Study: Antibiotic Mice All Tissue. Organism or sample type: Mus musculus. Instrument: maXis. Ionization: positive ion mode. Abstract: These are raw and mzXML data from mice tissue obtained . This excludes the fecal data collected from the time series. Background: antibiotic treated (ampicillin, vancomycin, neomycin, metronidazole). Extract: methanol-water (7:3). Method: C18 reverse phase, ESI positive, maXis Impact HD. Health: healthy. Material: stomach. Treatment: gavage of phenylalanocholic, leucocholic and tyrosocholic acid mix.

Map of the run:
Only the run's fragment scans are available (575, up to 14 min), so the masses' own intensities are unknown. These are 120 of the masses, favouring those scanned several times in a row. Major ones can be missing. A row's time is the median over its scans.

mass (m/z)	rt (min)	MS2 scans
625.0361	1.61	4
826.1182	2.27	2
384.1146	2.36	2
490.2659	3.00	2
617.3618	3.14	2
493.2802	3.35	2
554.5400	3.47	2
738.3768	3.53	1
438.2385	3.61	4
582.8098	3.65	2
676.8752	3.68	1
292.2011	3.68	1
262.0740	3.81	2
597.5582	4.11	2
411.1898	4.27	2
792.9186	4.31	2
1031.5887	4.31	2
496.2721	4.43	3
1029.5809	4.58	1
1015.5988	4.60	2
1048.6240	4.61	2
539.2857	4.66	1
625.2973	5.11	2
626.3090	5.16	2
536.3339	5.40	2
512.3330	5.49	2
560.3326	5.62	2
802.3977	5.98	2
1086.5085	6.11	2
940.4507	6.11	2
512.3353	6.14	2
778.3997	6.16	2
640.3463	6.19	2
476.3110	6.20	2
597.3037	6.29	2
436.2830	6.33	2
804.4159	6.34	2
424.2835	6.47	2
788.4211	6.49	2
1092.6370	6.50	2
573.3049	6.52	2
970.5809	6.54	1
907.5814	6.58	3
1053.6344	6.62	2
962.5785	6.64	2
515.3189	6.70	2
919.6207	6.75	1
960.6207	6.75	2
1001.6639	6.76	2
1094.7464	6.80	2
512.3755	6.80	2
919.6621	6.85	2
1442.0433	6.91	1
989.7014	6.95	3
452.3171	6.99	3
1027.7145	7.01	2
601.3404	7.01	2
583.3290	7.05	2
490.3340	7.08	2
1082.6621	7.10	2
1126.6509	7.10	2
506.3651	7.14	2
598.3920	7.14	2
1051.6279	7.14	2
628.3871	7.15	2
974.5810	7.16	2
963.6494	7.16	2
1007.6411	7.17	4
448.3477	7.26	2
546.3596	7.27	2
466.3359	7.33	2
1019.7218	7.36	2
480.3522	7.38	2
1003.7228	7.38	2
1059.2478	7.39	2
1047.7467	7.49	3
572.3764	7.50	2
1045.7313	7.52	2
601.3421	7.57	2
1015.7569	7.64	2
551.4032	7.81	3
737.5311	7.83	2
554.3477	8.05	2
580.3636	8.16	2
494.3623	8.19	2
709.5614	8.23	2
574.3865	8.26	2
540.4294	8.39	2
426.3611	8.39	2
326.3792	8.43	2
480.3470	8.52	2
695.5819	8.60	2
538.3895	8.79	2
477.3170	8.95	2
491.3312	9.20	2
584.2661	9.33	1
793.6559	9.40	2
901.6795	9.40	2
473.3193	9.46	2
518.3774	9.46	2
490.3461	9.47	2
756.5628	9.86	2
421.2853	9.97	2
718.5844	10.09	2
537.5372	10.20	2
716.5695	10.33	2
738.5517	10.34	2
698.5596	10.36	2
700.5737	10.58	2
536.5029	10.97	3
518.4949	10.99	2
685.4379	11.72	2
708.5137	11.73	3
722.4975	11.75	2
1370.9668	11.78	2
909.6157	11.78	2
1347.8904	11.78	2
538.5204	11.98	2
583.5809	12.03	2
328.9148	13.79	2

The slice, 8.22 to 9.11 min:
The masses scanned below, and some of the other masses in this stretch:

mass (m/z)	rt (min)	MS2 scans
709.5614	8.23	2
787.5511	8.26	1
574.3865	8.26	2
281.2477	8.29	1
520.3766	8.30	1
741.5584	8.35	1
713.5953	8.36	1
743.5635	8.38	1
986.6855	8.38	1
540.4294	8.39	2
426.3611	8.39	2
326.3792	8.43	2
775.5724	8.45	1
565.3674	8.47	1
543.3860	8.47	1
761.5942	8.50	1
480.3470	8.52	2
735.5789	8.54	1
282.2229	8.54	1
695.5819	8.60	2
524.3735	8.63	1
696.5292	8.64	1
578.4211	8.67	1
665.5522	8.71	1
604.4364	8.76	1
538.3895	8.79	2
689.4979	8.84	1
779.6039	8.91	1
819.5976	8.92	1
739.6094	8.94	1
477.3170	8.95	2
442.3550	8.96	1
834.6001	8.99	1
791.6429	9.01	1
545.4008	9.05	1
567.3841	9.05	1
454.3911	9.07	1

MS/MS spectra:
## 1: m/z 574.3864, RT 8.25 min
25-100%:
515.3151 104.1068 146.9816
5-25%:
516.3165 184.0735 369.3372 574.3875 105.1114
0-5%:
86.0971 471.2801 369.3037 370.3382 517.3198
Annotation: Likely the lipid PC O-20:0 (C28H58NO7P, [M+Na]+). Another ion of the same compound would help confirm this. Confidence 0.78.
Assigned peaks:
- 86.0971 C5H12N+
- 104.1068 C5H14NO+
- 146.9816 C2H5NaO4P+
- 369.3372 C23H45O3+
- 471.2801 C23H45NaO6P+
- 515.3151 C25H49NaO7P+ loss of C3H9N
- 574.3875 C28H58NNaO7P+ (precursor)

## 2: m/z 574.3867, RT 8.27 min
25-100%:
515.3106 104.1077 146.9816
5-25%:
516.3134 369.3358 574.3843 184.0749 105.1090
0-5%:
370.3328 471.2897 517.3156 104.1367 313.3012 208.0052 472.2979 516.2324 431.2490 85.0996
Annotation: Likely the lipid PC O-20:0 (C28H58NO7P, [M+Na]+). Another ion of the same compound would help confirm this. Confidence 0.78.
Assigned peaks:
- 104.1077 C5H14NO+
- 146.9816 C2H5NaO4P+
- 369.3358 C23H45O3+
- 370.3328 C22H44NO3+
- 515.3106 C25H49NaO7P+ loss of C3H9N
- 574.3843 C28H58NNaO7P+ (precursor)

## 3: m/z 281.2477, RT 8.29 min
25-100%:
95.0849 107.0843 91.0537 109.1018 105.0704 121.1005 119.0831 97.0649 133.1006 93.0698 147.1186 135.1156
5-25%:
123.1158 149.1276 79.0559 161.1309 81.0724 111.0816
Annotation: A weak lead: FA 18:2, C18H32O2, [M+H]+. Confidence 0.57.
Assigned peaks:
- 79.0559 C6H7+
- 91.0537 C7H7+
- 93.0698 C7H9+
- 95.0849 C7H11+
- 97.0649 C6H9O+
- 105.0704 C8H9+
- 107.0843 C8H11+
- 109.1018 C8H13+
- 111.0816 C7H11O+
- 121.1005 C9H13+
- 123.1158 C9H15+
- 133.1006 C10H13+
- 135.1156 C10H15+

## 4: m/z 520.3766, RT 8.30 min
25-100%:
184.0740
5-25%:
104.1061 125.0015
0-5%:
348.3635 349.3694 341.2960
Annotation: The ion is C27H55NO6P+. Confidence 0.95. Class: Glycerophospholipids.
Assigned peaks:
- 104.1061 C5H14NO+
- 348.3635 C24H46N+

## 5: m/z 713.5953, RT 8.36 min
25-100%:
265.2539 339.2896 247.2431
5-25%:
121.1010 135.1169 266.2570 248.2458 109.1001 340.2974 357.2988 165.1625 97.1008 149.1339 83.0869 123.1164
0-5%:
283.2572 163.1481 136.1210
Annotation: The ion is C42H81O8+. Confidence 0.99.
Assigned peaks:
- 83.0869 C6H11+
- 97.1008 C7H13+
- 109.1001 C8H13+
- 121.1010 C9H13+
- 123.1164 C9H15+
- 135.1169 C10H15+
- 149.1339 C11H17+
- 163.1481 C12H19+
- 165.1625 C12H21+
- 247.2431 C18H31+
- 265.2539 C18H33O+
- 339.2896 C21H39O3+
- 357.2988 C21H41O4+

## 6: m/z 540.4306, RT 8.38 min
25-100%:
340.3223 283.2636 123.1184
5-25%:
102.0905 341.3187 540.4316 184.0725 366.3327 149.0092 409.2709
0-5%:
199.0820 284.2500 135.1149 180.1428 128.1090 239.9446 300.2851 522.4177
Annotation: C31H58NO6+; most likely C31H57NO6 as [M+H]+. No structure assigned. Confidence 0.79. Class: Fatty Acyls.
Assigned peaks:
- 102.0905 C5H12NO+
- 123.1184 C9H15+
- 135.1149 C10H15+
- 149.0092 C4H5O6+
- 283.2636 C18H35O2+
- 340.3223 C21H42NO2+
- 366.3327 C23H44NO2+
- 522.4177 C31H56NO5+ loss of H2O
Possible structures for C31H57NO6 [M+H]+ (probability):
- CCCCCCCCCCCCCCCC(=O)OCCN1C(C)(C)CC(OC(=O)CCC(=O)O)CC1(C)C (in silico) 0.23
- not listed 0.77

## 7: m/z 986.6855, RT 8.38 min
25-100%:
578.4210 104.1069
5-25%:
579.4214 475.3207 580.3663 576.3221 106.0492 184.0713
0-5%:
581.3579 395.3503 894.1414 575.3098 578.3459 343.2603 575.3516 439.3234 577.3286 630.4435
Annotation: By mass alone: 106.0492 C3H8NO3+, 104.1069 C5H14NO+. Possible markers: 104.1069 (choline).

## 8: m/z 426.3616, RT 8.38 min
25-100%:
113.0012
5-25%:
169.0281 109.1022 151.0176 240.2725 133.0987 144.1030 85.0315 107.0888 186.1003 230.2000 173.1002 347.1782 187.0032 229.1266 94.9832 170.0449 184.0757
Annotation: Tentative composition C25H48NO4+. A better scan would help confirm this. Much of the strong signal is not assigned to this ion.

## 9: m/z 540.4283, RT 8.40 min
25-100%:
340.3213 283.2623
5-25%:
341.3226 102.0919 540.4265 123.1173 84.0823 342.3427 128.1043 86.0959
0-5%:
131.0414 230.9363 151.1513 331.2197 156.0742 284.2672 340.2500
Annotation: C31H58NO6+; most likely C31H57NO6 as [M+H]+. No structure assigned. Confidence 0.79. Class: Fatty Acyls.
Assigned peaks:
- 84.0823 C5H10N+
- 86.0959 C5H12N+
- 102.0919 C5H12NO+
- 123.1173 C9H15+
- 283.2623 C18H35O2+
- 340.2500 C19H34NO4+
- 340.3213 C21H42NO2+
- 540.4265 C31H58NO6+ (precursor)
Possible structures for C31H57NO6 [M+H]+ (probability):
- CCCCCCCCCCCCCCCC(=O)OCCN1C(C)(C)CC(OC(=O)CCC(=O)O)CC1(C)C (in silico) 0.23
- not listed 0.77

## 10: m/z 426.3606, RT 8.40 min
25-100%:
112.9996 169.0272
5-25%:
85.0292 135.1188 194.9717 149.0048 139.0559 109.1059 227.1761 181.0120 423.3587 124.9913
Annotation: Tentative composition C25H48NO4+. A better scan would help confirm this. Much of the strong signal is not assigned to this ion.

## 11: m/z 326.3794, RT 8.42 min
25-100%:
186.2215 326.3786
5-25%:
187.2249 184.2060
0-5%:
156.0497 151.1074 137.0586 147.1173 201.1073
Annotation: [M]+ of C22H48N: Didecyl-dimethylammonium, CCCCCCCCCC[N+](C)(C)CCCCCCCCCC, or an isomer much like it. Confidence 0.96. Class: Organonitrogen compounds.
Assigned peaks:
- 184.2060 C12H26N+
- 186.2215 C12H28N+
- 326.3786 C22H48N+ (precursor)

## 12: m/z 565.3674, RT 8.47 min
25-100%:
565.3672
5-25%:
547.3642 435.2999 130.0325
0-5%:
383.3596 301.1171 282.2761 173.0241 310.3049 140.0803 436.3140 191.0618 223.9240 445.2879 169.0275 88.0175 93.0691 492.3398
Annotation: Tentative composition C29H54N2NaO5S+. Another ion of the same compound would help confirm this. Confidence 0.72.
Assigned peaks:
- 130.0325 C5H8NOS+
- 282.2761 C18H36NO+
- 383.3596 C23H47N2O2+
- 565.3672 C29H54N2NaO5S+ (precursor)

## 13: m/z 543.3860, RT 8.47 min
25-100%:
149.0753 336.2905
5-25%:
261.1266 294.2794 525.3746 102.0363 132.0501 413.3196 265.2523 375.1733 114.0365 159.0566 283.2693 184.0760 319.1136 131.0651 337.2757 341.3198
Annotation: C29H55N2O5S+; most likely C29H54N2O5S as [M+H]+. No structure assigned. A better scan would help confirm this. Confidence 0.81.
Assigned peaks:
- 102.0363 C4H8NS+
- 114.0365 C5H8NS+
- 131.0651 C5H11N2S+
- 149.0753 C5H13N2OS+
- 184.0760 C12H10NO+
- 265.2523 C18H33O+
- 294.2794 C19H36NO+
- 336.2905 C21H38NO2+
- 337.2757 C21H37O3+
- 525.3746 C29H53N2O4S+ loss of H2O
Possible structures for C29H54N2O5S [M+H]+ (probability):
- CCCCCCCCC=CCCCCCCCC(=O)SCCNC(=O)CCNC(=O)C(O)C(C)(C)CO (in silico) 0.13
- CCCCCCCCC=CCCCCCCCC(=O)NCCSC(=O)CCNC(=O)C(O)C(C)(C)CO 0.04
- not listed 0.83

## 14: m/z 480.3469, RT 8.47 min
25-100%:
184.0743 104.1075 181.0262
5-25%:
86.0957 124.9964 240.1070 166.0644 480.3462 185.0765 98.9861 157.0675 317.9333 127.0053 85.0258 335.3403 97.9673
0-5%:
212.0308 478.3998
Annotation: C24H51NO6P+; most likely C24H50NO6P as [M+H]+. No structure assigned.

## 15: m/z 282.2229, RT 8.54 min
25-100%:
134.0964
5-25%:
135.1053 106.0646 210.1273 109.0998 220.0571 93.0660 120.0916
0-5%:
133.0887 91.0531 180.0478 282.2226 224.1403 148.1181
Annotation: [M+H]+ of C20H27N; best candidate, uncertain: N-phenyl-4-(2,4,4-trimethylpentan-2-yl)aniline, CC(C)(C)CC(C)(C)c1ccc(Nc2ccccc2)cc1. Confidence 0.52.
Assigned peaks:
- 91.0531 C7H7+
- 106.0646 C7H8N+
- 109.0998 C8H13+
- 134.0964 C9H12N+
- 210.1273 C15H16N+ loss of C5H12
- 282.2226 C20H28N+ (precursor)
Possible structures for C20H27N [M+H]+ (probability):
- N-phenyl-4-(2,4,4-trimethylpentan-2-yl)aniline, CC(C)(C)CC(C)(C)c1ccc(Nc2ccccc2)cc1 0.52
- DBDPA, CC(C)(C)c1ccc(Nc2ccc(C(C)(C)C)cc2)cc1 0.10
- 4-(2-methylheptan-2-yl)-N-phenylaniline, CCCCCC(C)(C)c1ccc(Nc2ccccc2)cc1 0.06
- not listed 0.32

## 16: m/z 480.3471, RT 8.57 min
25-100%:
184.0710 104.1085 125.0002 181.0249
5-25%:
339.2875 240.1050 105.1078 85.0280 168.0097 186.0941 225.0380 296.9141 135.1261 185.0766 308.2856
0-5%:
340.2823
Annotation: C24H51NO6P+; most likely C24H50NO6P as [M+H]+. No structure assigned. Confidence 0.96.
Assigned peaks:
- 85.0280 C4H5O2+
- 104.1085 C5H14NO+
- 125.0002 C2H6O4P+
- 181.0249 C5H10O5P+
- 184.0710 C5H15NO4P+
- 339.2875 C21H39O3+
- 340.2823 C20H38NO3+

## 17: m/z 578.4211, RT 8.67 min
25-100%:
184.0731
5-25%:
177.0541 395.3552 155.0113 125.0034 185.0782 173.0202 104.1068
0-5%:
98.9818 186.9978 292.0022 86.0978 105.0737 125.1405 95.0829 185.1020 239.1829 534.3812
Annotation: Level 3: LPC 22:1 | C30H60NO7P | [M+H]+.
Assigned peaks:
- 86.0978 C5H12N+
- 104.1068 C5H14NO+
- 173.0202 C3H10O6P+
- 177.0541 C10H9O3+
- 184.0731 C5H15NO4P+
- 186.9978 C3H8O7P+

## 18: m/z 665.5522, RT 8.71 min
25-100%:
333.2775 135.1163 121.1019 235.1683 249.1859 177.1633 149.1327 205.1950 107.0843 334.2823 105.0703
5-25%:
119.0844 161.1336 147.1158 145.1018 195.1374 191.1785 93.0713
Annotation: The ion is C44H73O4+. Confidence 0.94. Class: Fatty Acyls.
Assigned peaks:
- 93.0713 C7H9+
- 105.0703 C8H9+
- 107.0843 C8H11+
- 119.0844 C9H11+
- 121.1019 C9H13+
- 135.1163 C10H15+
- 145.1018 C11H13+
- 147.1158 C11H15+
- 149.1327 C11H17+
- 161.1336 C12H17+
- 177.1633 C13H21+
- 191.1785 C14H23+
- 195.1374 C12H19O2+
- 205.1950 C15H25+
- 235.1683 C15H23O2+
- 249.1859 C16H25O2+
- 333.2775 C22H37O2+

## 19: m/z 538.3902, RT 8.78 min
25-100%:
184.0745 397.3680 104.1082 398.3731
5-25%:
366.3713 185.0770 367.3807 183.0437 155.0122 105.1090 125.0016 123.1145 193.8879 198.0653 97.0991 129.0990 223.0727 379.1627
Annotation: Tentative composition C27H57NO7P+. Confidence 0.80.
Assigned peaks:
- 97.0991 C7H13+
- 104.1082 C5H14NO+
- 366.3713 C24H48NO+
- 397.3680 C25H49O3+

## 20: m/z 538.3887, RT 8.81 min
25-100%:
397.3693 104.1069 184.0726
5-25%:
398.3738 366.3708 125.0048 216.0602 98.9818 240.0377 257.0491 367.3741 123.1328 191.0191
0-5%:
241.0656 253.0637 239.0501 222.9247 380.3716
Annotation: Tentative composition C27H57NO7P+. Confidence 0.77. Class: Glycerophospholipids.
Assigned peaks:
- 104.1069 C5H14NO+
- 184.0726 C5H15NO4P+
- 366.3708 C24H48NO+
- 397.3693 C25H49O3+

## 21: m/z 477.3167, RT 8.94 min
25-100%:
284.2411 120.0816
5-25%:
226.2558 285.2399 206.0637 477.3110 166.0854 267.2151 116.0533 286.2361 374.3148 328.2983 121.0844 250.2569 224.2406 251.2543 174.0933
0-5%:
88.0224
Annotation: C27H45N2O3S+; most likely C27H44N2O3S as [M+H]+. No structure assigned. Confidence 0.94. Class: Carboxylic acids and derivatives.
Assigned peaks:
- 88.0224 C3H6NS+
- 116.0533 C5H10NS+
- 120.0816 C8H10N+
- 166.0854 C9H12NO2+
- 174.0933 C8H16NOS+
- 206.0637 C11H12NOS+
- 267.2151 C17H31S+
- 284.2411 C17H34NS+
- 285.2399 C17H33O3+
- 286.2361 C16H32NO3+
- 328.2983 C23H38N+
- 477.3110 C27H45N2O3S+ (precursor)
Possible structures for C27H44N2O3S [M+H]+ (probability):
- CCCCCCCCCCCCCCC1NC(C(=O)NC(Cc2ccccc2)C(=O)O)CS1 (in silico) 0.18
- not listed 0.82

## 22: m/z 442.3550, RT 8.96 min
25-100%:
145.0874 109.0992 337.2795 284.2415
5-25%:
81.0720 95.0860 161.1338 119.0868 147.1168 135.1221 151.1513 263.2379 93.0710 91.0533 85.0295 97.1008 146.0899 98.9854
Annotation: Tentative composition C25H48NO5+. Confidence 0.76.
Assigned peaks:
- 85.0295 C4H5O2+
- 91.0533 C7H7+
- 93.0710 C7H9+
- 95.0860 C7H11+
- 97.1008 C7H13+
- 109.0992 C8H13+
- 119.0868 C9H11+
- 145.0874 C7H13O3+
- 147.1168 C11H15+
- 161.1338 C12H17+
- 263.2379 C18H31O+

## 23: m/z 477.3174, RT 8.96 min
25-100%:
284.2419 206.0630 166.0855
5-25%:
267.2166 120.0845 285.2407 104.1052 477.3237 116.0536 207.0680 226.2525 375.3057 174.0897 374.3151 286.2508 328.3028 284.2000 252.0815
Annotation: C27H45N2O3S+; most likely C27H44N2O3S as [M+H]+. No structure assigned. Confidence 0.92. Class: Carboxylic acids and derivatives.
Assigned peaks:
- 104.1052 C5H14NO+
- 116.0536 C5H10NS+
- 120.0845 C5H14NS+
- 166.0855 C9H12NO2+
- 174.0897 C11H12NO+
- 206.0630 C11H12NOS+
- 226.2525 C15H32N+
- 267.2166 C17H31S+
- 284.2000 C19H26NO+
- 284.2419 C17H34NS+
- 285.2407 C17H33O3+
- 286.2508 C20H32N+
Possible structures for C27H44N2O3S [M+H]+ (probability):
- CCCCCCCCCCCCCCC1NC(C(=O)NC(Cc2ccccc2)C(=O)O)CS1 (in silico) 0.18
- not listed 0.82

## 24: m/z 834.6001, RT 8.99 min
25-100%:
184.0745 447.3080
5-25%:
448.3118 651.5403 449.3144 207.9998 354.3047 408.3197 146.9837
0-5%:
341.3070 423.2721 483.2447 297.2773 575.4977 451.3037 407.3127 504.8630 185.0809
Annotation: C48H85NO8P+; most likely C48H84NO8P as [M+H]+. No structure assigned. Confidence 0.98.
Assigned peaks:
- 146.9837 C4H4O4P+
- 207.9998 C5H7NO6P+
- 408.3197 C21H47NO4P+
- 483.2447 C25H40O7P+

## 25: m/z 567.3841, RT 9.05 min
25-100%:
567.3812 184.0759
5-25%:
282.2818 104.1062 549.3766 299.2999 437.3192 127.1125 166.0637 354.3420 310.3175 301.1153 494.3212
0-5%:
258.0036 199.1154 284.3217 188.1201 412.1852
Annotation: Mass differences fit H2O to 549.3766. By mass alone: 104.1062 C5H14NO+. Possible markers: 104.1062 (choline).

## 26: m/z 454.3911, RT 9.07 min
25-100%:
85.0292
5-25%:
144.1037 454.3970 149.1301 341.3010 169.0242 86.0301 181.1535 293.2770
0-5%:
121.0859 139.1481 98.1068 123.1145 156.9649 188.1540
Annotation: By mass alone: 85.0292 C4H5O2+. Formula candidates: C27H52NO4+, score 0.33. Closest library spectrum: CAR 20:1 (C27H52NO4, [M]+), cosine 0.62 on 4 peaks; too weak to name it.

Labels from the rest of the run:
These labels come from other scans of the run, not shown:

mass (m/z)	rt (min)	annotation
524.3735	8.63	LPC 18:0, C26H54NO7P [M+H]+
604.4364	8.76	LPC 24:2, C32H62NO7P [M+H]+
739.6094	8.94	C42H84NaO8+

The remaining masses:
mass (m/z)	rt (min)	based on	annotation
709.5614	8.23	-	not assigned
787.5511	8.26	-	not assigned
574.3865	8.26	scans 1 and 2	likely PC O-20:0, C28H58NO7P [M+Na]+
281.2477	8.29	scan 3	tentatively FA 18:2, C18H32O2 [M+H]+
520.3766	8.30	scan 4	C27H55NO6P+
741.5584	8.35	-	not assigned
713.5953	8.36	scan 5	C42H81O8+
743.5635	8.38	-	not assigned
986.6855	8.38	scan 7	not assigned
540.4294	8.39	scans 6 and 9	probably C31H57NO6 [M+H]+
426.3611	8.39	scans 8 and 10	tentatively C25H48NO4+ (the spectrum may be mixed)
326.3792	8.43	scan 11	Didecyl-dimethylammonium or an isomer, C22H48N [M]+, usually a lab contaminant
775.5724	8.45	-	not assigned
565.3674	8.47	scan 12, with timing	probably [M+Na]+ of the molecule that gives 543.3860 (C29H54N2O5S)
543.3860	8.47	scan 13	probably C29H54N2O5S [M+H]+
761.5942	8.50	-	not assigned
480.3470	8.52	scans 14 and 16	probably C24H50NO6P [M+H]+
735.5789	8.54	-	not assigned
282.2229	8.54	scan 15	tentatively N-phenyl-4-(2,4,4-trimethylpentan-2-yl)aniline, C20H27N [M+H]+, usually a lab contaminant
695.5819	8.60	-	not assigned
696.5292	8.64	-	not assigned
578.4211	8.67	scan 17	LPC 22:1, C30H60NO7P [M+H]+
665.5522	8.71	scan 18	C44H73O4+
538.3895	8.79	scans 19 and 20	tentatively C27H57NO7P+
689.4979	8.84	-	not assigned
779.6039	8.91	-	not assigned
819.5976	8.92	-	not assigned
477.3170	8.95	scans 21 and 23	probably C27H44N2O3S [M+H]+
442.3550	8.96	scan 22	tentatively C25H48NO5+
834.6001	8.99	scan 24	probably C48H84NO8P [M+H]+
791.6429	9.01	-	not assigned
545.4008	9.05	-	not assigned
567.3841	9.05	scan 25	not assigned
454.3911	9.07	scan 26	not assigned

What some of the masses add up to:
- At 8.47 min, 2 masses probably come from one molecule, C29H54N2O5S: 543.3860 [M+H]+ and 565.3674 [M+Na]+.